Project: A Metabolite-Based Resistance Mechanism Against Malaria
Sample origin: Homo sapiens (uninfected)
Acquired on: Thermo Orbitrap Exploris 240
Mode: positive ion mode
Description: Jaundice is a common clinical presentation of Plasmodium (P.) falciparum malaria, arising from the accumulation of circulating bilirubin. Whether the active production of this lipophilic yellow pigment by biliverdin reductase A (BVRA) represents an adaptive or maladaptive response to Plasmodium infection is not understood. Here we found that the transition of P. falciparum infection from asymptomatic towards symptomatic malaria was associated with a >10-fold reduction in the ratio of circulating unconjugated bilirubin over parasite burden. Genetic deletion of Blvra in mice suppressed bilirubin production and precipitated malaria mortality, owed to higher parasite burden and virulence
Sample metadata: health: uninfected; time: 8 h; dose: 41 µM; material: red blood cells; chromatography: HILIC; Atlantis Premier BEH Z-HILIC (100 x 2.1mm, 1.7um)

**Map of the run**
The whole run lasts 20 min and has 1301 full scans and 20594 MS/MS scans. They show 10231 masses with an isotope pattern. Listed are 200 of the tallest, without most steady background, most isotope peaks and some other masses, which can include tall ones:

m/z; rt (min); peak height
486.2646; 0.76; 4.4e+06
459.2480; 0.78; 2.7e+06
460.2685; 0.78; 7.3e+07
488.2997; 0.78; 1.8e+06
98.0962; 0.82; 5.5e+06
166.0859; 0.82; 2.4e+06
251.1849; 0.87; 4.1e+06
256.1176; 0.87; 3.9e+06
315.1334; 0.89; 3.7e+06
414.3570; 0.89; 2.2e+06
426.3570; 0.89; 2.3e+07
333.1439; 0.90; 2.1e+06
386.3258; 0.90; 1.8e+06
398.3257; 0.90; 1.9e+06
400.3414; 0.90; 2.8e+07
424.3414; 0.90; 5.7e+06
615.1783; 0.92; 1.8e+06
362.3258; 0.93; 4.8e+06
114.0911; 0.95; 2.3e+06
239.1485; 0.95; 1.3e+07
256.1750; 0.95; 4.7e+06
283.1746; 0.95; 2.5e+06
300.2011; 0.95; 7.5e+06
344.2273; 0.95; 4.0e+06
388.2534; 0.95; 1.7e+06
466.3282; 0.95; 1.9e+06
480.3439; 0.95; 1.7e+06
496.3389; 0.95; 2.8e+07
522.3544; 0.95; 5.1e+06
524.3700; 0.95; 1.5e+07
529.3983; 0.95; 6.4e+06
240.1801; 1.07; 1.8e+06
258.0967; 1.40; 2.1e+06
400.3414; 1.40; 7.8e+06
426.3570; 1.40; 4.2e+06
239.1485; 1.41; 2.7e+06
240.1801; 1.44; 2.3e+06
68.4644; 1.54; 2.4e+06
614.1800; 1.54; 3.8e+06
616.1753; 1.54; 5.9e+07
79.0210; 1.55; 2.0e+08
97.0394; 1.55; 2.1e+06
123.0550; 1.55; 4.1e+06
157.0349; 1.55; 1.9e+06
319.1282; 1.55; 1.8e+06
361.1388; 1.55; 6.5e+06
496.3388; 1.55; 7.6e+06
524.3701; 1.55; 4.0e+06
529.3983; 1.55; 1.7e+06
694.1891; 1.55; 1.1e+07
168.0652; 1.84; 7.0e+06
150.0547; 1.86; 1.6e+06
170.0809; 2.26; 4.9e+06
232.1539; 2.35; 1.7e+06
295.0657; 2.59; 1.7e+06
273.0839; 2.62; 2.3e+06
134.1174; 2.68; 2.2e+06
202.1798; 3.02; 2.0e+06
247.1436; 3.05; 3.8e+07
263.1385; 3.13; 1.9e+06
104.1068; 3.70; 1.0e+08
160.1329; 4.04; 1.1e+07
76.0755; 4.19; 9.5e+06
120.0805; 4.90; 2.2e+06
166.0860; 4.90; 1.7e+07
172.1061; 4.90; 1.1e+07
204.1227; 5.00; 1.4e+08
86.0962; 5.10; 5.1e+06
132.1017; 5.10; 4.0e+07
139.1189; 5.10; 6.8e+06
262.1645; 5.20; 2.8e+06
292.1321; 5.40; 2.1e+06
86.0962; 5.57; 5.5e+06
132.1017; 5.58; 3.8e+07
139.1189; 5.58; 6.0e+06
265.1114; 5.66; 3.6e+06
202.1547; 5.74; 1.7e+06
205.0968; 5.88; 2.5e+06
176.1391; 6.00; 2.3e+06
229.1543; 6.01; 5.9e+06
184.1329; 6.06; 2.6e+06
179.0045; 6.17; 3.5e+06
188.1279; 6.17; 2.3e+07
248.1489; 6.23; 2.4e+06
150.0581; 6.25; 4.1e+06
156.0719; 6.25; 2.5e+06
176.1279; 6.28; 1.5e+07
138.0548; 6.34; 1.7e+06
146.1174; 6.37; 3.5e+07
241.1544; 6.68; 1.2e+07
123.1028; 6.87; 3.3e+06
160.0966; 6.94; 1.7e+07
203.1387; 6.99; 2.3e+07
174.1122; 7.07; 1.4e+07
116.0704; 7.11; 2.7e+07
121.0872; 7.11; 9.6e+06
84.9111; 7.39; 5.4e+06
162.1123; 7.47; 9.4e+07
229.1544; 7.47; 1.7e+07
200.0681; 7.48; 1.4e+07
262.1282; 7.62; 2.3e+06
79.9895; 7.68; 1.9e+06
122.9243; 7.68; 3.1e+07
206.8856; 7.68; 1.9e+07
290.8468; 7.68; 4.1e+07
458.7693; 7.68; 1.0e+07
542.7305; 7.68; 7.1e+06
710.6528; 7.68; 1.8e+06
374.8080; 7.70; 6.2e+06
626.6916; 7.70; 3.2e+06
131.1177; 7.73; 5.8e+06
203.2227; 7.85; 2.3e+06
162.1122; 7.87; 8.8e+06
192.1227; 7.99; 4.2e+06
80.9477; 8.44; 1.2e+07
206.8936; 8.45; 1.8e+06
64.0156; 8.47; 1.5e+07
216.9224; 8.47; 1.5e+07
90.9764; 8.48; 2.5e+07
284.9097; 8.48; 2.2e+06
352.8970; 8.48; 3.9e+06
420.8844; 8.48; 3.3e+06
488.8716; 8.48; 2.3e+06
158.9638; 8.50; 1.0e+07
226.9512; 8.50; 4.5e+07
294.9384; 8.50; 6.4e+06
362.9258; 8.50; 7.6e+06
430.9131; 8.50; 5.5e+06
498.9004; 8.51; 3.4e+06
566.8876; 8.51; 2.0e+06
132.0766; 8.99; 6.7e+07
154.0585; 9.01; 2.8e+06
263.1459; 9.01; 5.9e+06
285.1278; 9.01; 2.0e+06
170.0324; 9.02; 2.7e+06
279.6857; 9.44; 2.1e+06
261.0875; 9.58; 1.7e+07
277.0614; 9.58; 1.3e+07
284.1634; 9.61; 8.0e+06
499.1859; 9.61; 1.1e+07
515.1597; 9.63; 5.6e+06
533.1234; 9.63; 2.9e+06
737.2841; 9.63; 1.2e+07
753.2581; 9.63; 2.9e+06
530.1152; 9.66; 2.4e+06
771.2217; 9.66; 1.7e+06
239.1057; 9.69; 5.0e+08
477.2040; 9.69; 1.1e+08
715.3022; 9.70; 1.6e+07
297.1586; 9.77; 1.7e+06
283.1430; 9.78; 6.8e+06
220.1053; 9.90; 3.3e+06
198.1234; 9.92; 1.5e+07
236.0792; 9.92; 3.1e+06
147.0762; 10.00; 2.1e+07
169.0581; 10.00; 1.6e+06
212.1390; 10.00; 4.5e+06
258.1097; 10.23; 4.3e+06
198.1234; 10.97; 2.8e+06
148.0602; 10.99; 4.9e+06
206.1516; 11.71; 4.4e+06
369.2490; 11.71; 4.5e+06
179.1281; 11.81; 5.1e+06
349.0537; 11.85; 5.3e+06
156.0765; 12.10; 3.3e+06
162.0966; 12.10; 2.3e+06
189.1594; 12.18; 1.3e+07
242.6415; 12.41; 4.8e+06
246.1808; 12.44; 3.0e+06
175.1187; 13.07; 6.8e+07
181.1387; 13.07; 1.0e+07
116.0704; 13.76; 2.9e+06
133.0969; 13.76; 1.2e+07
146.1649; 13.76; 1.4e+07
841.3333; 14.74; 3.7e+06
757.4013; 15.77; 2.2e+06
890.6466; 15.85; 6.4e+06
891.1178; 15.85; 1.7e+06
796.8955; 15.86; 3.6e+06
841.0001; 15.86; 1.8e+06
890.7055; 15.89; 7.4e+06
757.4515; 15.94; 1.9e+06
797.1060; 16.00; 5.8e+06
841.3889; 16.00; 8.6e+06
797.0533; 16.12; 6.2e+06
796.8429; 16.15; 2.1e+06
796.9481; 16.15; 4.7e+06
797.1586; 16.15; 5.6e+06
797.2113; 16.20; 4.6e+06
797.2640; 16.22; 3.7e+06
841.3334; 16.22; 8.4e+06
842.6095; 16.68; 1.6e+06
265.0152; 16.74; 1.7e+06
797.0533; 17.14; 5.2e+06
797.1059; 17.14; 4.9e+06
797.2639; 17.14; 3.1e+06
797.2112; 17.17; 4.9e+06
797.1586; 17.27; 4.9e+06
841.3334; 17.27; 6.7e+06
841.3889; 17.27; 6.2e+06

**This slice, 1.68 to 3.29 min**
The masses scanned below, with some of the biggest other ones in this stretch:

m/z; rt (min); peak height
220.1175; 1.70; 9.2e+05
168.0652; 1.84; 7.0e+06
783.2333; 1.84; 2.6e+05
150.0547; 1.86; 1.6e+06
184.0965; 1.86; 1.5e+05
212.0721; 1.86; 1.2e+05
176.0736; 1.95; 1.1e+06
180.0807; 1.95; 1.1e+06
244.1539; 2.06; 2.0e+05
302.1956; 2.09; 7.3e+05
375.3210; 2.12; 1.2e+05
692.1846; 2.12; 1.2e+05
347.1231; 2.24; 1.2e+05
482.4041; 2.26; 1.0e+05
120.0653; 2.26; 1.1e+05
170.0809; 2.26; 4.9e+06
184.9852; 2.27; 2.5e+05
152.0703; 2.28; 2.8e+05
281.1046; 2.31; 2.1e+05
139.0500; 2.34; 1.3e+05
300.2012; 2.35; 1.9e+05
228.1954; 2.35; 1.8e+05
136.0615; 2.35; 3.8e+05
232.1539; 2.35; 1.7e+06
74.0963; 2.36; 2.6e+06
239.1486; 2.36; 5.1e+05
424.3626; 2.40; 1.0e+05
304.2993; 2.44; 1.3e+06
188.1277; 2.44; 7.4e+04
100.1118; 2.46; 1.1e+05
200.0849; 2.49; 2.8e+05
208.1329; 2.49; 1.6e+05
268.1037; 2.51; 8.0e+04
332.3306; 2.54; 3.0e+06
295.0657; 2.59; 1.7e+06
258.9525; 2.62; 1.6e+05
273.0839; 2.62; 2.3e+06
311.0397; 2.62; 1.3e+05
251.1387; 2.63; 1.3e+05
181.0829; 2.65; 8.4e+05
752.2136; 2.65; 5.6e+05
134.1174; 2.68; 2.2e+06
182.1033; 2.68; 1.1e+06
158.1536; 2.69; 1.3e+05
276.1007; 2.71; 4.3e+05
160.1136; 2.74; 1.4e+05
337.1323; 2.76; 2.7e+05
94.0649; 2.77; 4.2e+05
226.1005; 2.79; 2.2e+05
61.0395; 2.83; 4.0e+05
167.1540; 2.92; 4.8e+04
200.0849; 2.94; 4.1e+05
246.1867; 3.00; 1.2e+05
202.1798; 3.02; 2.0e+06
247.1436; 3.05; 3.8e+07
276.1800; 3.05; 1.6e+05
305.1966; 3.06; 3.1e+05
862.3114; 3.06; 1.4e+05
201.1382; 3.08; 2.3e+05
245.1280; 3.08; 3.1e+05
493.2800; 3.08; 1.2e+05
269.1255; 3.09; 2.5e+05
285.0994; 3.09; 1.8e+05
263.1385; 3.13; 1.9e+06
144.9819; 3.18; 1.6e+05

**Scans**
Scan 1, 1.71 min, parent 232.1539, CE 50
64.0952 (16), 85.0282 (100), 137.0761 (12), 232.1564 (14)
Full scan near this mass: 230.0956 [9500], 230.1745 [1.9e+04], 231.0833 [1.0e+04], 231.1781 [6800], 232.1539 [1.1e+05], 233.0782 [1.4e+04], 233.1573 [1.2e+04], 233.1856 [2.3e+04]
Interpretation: Composition C11H22NO4+; not identified further. Estimated probability 0.96.
Annotated peaks: 232.1564 = C11H22NO4+ (precursor) | 85.0282 = C4H5O2+

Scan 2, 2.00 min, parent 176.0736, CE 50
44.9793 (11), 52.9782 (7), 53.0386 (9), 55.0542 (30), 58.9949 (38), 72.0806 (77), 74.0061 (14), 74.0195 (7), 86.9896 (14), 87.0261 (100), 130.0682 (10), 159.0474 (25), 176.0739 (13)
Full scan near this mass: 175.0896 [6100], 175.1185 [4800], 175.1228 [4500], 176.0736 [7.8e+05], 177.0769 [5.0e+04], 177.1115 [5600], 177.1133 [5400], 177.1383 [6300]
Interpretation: Likely formula C7H13NO2S ([M+H]+, ion C7H14NO2S+). Estimated probability 0.97. Class: Carboxylic acids and derivatives.
Annotated peaks: 176.0739 = C7H14NO2S+ (precursor) | 159.0474 = C7H11O2S+ (loss of NH3) | 130.0682 = C6H12NS+ (loss of CH2O2) | 87.0261 = C4H7S+ (loss of C3H7NO2) | 86.9896 = C3H3OS+ (loss of C4H11NO) | 74.0061 = C2H4NS+ | 72.0806 = C4H10N+ | 58.9949 = C2H3S+ | 55.0542 = C4H7+ | 53.0386 = C4H5+ | 44.9793 = CHS+
Candidates for C7H13NO2S [M+H]+, with the chance of each: 2-propyl-1,3-thiazolidine-4-carboxylic acid, CCCC1NC(C(=O)O)CS1: 0.14 | 2-propan-2-yl-1,3-thiazolidine-4-carboxylic acid, CC(C)C1NC(C(=O)O)CS1: 0.08 | not listed: 0.78

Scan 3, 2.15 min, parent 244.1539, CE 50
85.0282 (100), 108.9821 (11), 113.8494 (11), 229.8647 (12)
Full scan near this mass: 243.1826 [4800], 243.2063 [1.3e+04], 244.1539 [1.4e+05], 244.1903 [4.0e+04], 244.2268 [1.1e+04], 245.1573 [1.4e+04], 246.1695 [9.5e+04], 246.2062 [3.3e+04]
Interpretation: Composition C12H22NO4+; not identified further. Estimated probability 0.97.
Annotated peaks: 85.0282 = C4H5O2+

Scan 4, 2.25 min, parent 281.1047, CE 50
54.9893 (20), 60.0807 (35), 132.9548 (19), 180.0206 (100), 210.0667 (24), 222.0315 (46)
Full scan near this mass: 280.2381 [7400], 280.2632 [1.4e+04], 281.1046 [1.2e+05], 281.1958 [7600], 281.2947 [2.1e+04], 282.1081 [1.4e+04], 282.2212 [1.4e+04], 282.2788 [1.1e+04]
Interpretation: Composition C14H18ClN2O2+; not identified further. Estimated probability 1.00.
Annotated peaks: 222.0315 = C11H9ClNO2+ (loss of C3H9N) | 180.0206 = C9H7ClNO+ | 60.0807 = C3H10N+

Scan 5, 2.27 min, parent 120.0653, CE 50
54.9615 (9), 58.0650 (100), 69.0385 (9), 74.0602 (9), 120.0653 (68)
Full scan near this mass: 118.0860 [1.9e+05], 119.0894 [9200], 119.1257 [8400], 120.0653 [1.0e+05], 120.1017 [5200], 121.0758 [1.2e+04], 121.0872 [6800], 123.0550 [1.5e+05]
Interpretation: Likely formula C4H9NO3 ([M+H]+, ion C4H10NO3+). Estimated probability 0.92. Class: Carboxylic acids and derivatives.
Annotated peaks: 120.0653 = C4H10NO3+ (precursor) | 74.0602 = C3H8NO+ (loss of CH2O2) | 58.0650 = C3H8N+ (loss of CH2O3)
Candidates for C4H9NO3 [M+H]+, with the chance of each: ethyl 2-amino-2-hydroxyacetate, CCOC(=O)C(N)O: 0.26 | threonine, CC(O)C(N)C(=O)O: 0.07 | not listed: 0.67

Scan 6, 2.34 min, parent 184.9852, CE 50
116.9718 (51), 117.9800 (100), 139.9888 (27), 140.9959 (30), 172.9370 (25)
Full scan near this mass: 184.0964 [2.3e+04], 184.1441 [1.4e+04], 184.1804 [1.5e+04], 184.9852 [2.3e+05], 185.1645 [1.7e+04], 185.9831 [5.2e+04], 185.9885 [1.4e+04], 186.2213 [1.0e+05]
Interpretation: Reads as inorganic or metal-containing ion. Estimated probability 0.65.

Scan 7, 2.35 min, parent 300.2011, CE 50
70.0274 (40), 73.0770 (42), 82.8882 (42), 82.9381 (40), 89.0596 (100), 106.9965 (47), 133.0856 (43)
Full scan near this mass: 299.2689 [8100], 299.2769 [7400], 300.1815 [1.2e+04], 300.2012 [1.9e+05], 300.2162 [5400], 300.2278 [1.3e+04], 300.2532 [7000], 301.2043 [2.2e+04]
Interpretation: Composition C12H30NO7+; not identified further. This ion alone may not settle the call. Estimated probability 0.92.
Annotated peaks: 133.0856 = C6H13O3+ | 106.9965 = C2H3O5+ | 89.0596 = C4H9O2+

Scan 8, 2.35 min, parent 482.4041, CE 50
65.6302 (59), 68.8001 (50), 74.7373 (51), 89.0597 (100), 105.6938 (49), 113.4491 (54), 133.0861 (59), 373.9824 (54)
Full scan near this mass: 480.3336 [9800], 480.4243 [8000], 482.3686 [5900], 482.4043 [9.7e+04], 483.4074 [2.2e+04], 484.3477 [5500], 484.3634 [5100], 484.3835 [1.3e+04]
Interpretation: Composition C25H56NO7+; not identified further. This scan alone may not settle the call. Much of the strong signal is not assigned to this ion.

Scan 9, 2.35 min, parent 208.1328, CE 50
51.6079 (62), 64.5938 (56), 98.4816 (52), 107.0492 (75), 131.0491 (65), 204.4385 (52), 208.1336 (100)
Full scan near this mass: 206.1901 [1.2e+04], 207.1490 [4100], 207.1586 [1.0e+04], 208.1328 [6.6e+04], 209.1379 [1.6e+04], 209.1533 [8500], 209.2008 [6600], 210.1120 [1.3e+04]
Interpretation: Composition C12H18NO2+; not identified further.

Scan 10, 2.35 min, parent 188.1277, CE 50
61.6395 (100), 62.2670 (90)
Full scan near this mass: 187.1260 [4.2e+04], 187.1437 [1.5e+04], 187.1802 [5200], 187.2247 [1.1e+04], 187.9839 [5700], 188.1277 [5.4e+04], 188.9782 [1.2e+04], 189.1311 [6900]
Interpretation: Ion formula probably C9H18NO3+. This scan alone may not settle the call. Much of the strong signal is not assigned to this ion.

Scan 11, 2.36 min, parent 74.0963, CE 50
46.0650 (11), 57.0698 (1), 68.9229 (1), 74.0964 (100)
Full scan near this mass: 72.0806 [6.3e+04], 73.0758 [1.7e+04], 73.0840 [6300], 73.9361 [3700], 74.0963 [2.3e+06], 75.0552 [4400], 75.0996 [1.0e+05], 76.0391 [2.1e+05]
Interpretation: Composition C4H12N+; not identified further. Estimated probability 1.00. Class: Organonitrogen compounds. May be an in-source fragment.
Annotated peaks: 74.0964 = C4H12N+ (precursor) | 57.0698 = C4H9+ (loss of NH3) | 46.0650 = C2H8N+ (loss of C2H4)

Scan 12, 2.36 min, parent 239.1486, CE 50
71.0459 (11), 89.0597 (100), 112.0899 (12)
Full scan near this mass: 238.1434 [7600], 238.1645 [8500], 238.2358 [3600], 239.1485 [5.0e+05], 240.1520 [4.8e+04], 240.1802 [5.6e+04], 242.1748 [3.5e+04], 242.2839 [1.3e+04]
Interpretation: Composition C10H23O6+; not identified further. Estimated probability 0.98.
Annotated peaks: 89.0597 = C4H9O2+

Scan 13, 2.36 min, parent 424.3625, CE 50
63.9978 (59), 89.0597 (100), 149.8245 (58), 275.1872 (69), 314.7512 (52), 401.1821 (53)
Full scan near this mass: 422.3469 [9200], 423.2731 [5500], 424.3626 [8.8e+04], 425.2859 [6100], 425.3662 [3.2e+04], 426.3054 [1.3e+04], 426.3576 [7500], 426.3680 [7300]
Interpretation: Ion formula probably C22H50NO6+. This scan alone may not settle the call. Much of the strong signal is not assigned to this ion.

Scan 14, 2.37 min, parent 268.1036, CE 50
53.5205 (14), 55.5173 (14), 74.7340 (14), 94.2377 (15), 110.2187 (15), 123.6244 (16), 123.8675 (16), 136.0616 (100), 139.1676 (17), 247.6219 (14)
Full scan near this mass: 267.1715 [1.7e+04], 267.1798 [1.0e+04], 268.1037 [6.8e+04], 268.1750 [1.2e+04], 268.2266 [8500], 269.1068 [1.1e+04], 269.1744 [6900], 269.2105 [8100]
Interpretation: Composition C10H14N5O4+; not identified further. Much of the strong signal is not assigned to this ion.

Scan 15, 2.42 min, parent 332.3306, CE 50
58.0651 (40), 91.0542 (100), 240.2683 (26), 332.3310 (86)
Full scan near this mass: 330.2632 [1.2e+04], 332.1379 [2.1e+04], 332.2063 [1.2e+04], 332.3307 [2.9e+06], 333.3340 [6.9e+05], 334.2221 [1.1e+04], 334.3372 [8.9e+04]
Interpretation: Benzyl-dimethyl-tetradecylammonium, CCCCCCCCCCCCCC[N+](C)(C)Cc1ccccc1 or a close isomer (C23H42N, [M]+). Estimated probability 0.97.
Annotated peaks: 332.3310 = C23H42N+ (precursor) | 240.2683 = C16H34N+ (loss of C7H8) | 91.0542 = C7H7+ | 58.0651 = C3H8N+

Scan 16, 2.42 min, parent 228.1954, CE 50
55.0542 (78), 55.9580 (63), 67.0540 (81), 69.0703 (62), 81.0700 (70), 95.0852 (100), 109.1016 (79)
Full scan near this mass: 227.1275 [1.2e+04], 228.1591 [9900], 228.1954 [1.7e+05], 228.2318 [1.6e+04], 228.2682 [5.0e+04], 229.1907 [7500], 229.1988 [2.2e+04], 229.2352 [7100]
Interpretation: Composition C13H26NO2+; not identified further. Estimated probability 1.00.
Annotated peaks: 109.1016 = C8H13+ | 95.0852 = C7H11+ | 81.0700 = C6H9+ | 69.0703 = C5H9+ | 67.0540 = C5H7+ | 55.0542 = C4H7+

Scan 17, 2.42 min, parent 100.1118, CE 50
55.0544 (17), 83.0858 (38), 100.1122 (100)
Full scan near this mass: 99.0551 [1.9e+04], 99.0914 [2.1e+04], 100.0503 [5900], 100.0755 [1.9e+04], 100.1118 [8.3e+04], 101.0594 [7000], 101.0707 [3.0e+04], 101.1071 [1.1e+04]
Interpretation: Composition C6H14N+; not identified further. Estimated probability 1.00.
Annotated peaks: 100.1122 = C6H14N+ (precursor) | 83.0858 = C6H11+ (loss of NH3) | 55.0544 = C4H7+ (loss of C2H7N)

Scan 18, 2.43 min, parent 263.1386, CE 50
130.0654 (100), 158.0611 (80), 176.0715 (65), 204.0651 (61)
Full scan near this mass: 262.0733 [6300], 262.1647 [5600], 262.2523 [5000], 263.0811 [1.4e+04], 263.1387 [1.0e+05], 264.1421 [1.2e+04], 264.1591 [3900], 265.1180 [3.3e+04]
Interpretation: Composition C14H19N2O3+; not identified further. Estimated probability 0.99.
Annotated peaks: 204.0651 = C11H10NO3+ (loss of C3H9N) | 130.0654 = C9H8N+
Candidates for C14H18N2O3 [M]+, with the chance of each: C[N+](C)(C)C(Cc1c[nH]c2ccc(O)cc12)C(=O)[O-]: 0.21 | not listed: 0.79

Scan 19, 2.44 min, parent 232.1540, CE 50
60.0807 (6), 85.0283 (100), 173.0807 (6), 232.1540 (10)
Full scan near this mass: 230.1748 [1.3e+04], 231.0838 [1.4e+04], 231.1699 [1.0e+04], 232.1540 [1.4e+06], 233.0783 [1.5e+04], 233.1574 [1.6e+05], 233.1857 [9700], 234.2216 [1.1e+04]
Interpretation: CAR 4:0, C11H21NO4, [M+H]+; acylcarnitine by its class-specific fragments.
Annotated peaks: 232.1540 = C11H22NO4+ (precursor) | 173.0807 = C8H13O4+ (loss of C3H9N) | 85.0283 = C4H5O2+ | 60.0807 = C3H10N+

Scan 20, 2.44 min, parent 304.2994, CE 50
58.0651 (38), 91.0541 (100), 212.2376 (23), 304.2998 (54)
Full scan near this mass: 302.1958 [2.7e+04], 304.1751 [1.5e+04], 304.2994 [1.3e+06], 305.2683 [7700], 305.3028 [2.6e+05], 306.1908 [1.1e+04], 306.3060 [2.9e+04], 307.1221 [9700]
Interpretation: Benzododecinium, CCCCCCCCCCCC[N+](C)(C)Cc1ccccc1 or a close isomer (C21H38N, [M]+). Estimated probability 0.97. Class: Benzene and substituted derivatives.
Annotated peaks: 304.2998 = C21H38N+ (precursor) | 212.2376 = C14H30N+ (loss of C7H8) | 91.0541 = C7H7+ | 58.0651 = C3H8N+

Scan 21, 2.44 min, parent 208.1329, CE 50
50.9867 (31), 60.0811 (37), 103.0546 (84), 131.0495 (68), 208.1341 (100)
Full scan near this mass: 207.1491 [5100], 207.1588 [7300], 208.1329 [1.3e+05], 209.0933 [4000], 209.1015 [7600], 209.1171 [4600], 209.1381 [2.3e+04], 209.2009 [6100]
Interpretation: Composition C12H18NO2+; not identified further. Estimated probability 1.00.
Annotated peaks: 208.1341 = C12H18NO2+ (precursor) | 131.0495 = C9H7O+ | 103.0546 = C8H7+ | 60.0811 = C3H10N+

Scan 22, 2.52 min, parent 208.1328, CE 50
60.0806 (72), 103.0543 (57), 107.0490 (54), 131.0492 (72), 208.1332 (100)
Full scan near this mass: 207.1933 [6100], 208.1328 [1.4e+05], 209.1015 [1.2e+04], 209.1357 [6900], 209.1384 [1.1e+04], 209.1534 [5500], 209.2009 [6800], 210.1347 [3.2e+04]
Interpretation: Composition C12H18NO2+; not identified further. Estimated probability 1.00.
Annotated peaks: 208.1332 = C12H18NO2+ (precursor) | 131.0492 = C9H7O+ | 107.0490 = C7H7O+ | 103.0543 = C8H7+ | 60.0806 = C3H10N+

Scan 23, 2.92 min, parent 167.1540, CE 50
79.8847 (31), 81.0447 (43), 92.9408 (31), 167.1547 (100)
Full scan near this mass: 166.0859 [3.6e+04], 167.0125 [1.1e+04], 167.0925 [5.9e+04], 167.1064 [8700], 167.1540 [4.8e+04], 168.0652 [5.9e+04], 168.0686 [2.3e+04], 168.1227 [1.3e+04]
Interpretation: Composition C10H19N2+; not identified further. The spectrum may be mixed.

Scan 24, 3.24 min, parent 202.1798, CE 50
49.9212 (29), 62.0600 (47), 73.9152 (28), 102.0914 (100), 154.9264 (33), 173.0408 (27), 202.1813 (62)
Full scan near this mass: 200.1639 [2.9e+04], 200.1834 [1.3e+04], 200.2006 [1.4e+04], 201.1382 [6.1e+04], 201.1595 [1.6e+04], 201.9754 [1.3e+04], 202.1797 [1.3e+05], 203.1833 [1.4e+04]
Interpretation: [M+H]+ of C11H23NO2, probably 4-Hydroxy-1-(2-hydroxyethyl)-2,2,6,6-tetramethylpiperidine, CC1(C)CC(O)CC(C)(C)N1CCO. Estimated probability 0.76.
Annotated peaks: 202.1813 = C11H24NO2+ (precursor) | 102.0914 = C5H12NO+ | 62.0600 = C2H8NO+
Candidates for C11H23NO2 [M+H]+, with the chance of each: 4-Hydroxy-1-(2-hydroxyethyl)-2,2,6,6-tetramethylpiperidine, CC1(C)CC(O)CC(C)(C)N1CCO: 0.76 | not listed: 0.24

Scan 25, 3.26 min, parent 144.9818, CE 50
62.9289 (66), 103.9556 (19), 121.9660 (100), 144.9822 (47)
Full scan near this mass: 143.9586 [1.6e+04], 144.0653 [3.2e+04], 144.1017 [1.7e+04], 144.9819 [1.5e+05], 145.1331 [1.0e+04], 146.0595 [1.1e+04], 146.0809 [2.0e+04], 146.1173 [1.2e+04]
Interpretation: Reads as inorganic or metal-containing ion. This scan alone may not settle the call. Estimated probability 0.78.

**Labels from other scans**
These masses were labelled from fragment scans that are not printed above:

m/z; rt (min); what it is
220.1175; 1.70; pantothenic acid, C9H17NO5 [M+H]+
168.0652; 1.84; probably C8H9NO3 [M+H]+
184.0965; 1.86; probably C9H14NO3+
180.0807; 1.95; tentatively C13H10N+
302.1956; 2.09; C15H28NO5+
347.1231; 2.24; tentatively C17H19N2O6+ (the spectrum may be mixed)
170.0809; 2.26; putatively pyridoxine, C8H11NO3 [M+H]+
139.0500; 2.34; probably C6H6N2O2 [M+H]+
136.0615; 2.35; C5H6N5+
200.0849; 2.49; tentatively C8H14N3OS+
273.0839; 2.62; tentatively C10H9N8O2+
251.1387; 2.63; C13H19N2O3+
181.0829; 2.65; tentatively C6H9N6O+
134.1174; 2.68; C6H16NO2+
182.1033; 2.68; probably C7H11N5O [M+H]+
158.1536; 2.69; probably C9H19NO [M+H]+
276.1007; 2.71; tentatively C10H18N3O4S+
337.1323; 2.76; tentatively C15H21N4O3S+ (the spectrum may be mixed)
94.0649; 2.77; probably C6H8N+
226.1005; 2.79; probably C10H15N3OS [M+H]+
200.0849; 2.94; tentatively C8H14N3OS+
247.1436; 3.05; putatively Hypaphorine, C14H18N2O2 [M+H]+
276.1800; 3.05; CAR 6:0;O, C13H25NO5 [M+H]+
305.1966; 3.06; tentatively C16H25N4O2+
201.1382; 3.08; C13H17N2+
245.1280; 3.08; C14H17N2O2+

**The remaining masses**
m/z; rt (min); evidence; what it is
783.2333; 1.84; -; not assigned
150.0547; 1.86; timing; probably [M+H-H2O]+ of the molecule that gives 168.0652 (C8H9NO3)
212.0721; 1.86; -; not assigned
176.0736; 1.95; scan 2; probably C7H13NO2S [M+H]+
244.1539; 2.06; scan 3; C12H22NO4+
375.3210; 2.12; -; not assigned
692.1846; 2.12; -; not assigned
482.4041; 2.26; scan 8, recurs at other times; probably C25H56NO7+ (the spectrum may be mixed) (perhaps background, or a peak's tail)
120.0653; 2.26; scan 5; probably C4H9NO3 [M+H]+
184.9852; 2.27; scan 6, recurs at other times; probably an inorganic or metal-containing ion (perhaps background, or a peak's tail)
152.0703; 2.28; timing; probably [M+H-H2O]+ of the molecule that gives 170.0809 (putatively pyridoxine)
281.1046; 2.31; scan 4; C14H18ClN2O2+
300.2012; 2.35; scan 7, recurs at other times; probably C12H30NO7+ (perhaps background, or a peak's tail)
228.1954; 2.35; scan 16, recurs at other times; C13H26NO2+ (perhaps background, or a peak's tail)
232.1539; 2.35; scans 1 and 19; CAR 4:0, C11H21NO4 [M+H]+
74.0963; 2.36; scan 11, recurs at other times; C4H12N+ (perhaps background, or a peak's tail)
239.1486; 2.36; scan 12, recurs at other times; C10H23O6+ (perhaps background, or a peak's tail)
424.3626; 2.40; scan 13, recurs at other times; tentatively C22H50NO6+ (the spectrum may be mixed) (perhaps background, or a peak's tail)
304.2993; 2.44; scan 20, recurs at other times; Benzododecinium or an isomer, C21H38N [M]+, usually a lab contaminant (perhaps background, or a peak's tail)
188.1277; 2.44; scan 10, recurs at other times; tentatively C9H18NO3+ (the spectrum may be mixed) (perhaps background, or a peak's tail)
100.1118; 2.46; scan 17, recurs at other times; C6H14N+ (perhaps background, or a peak's tail)
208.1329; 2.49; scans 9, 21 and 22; probably C12H18NO2+
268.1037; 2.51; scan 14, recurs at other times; probably C10H14N5O4+ (the spectrum may be mixed) (perhaps background, or a peak's tail)
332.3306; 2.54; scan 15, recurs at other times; Benzyl-dimethyl-tetradecylammonium or an isomer, C23H42N [M]+, usually a lab contaminant (perhaps background, or a peak's tail)
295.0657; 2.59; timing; probably [M+Na]+ of the molecule that gives 273.0839 (tentatively C10H8N8O2)
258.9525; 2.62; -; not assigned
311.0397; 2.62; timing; probably [M+K]+ of the molecule that gives 273.0839 (tentatively C10H8N8O2)
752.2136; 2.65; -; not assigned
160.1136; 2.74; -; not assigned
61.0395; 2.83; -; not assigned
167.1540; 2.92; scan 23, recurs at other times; probably C10H19N2+ (the spectrum may be mixed) (perhaps background, or a peak's tail)
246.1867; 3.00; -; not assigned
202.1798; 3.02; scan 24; likely 4-Hydroxy-1-(2-hydroxyethyl)-2,2,6,6-tetramethylpiperidine, C11H23NO2 [M+H]+, usually a lab contaminant
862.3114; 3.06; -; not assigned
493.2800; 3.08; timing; probably [2M+H]+ of the molecule that gives 247.1436 (putatively Hypaphorine)
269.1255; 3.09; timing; probably [M+Na]+ of the molecule that gives 247.1436 (putatively Hypaphorine)
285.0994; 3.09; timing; probably [M+K]+ of the molecule that gives 247.1436 (putatively Hypaphorine)
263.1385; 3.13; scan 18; C14H19N2O3+
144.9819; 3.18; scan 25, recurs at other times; probably an inorganic or metal-containing ion (perhaps background, or a peak's tail)

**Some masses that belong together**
- At 1.84 min, 2 masses probably come from one molecule, C8H9NO3: 168.0652 [M+H]+ and 150.0547 [M+H-H2O]+.
- At 2.26 min, 2 masses probably come from one molecule, putatively pyridoxine (C8H11NO3): 170.0809 [M+H]+ and 152.0703 [M+H-H2O]+.
- At 2.62 min, 3 masses probably come from one molecule, C10H8N8O2: 273.0839 [M+H]+, 295.0657 [M+Na]+ and 311.0397 [M+K]+.
- At 3.05 min, 4 masses probably come from one molecule, putatively Hypaphorine (C14H18N2O2): 247.1436 [M+H]+, 269.1255 [M+Na]+, 285.0994 [M+K]+ and 493.2800 [2M+H]+.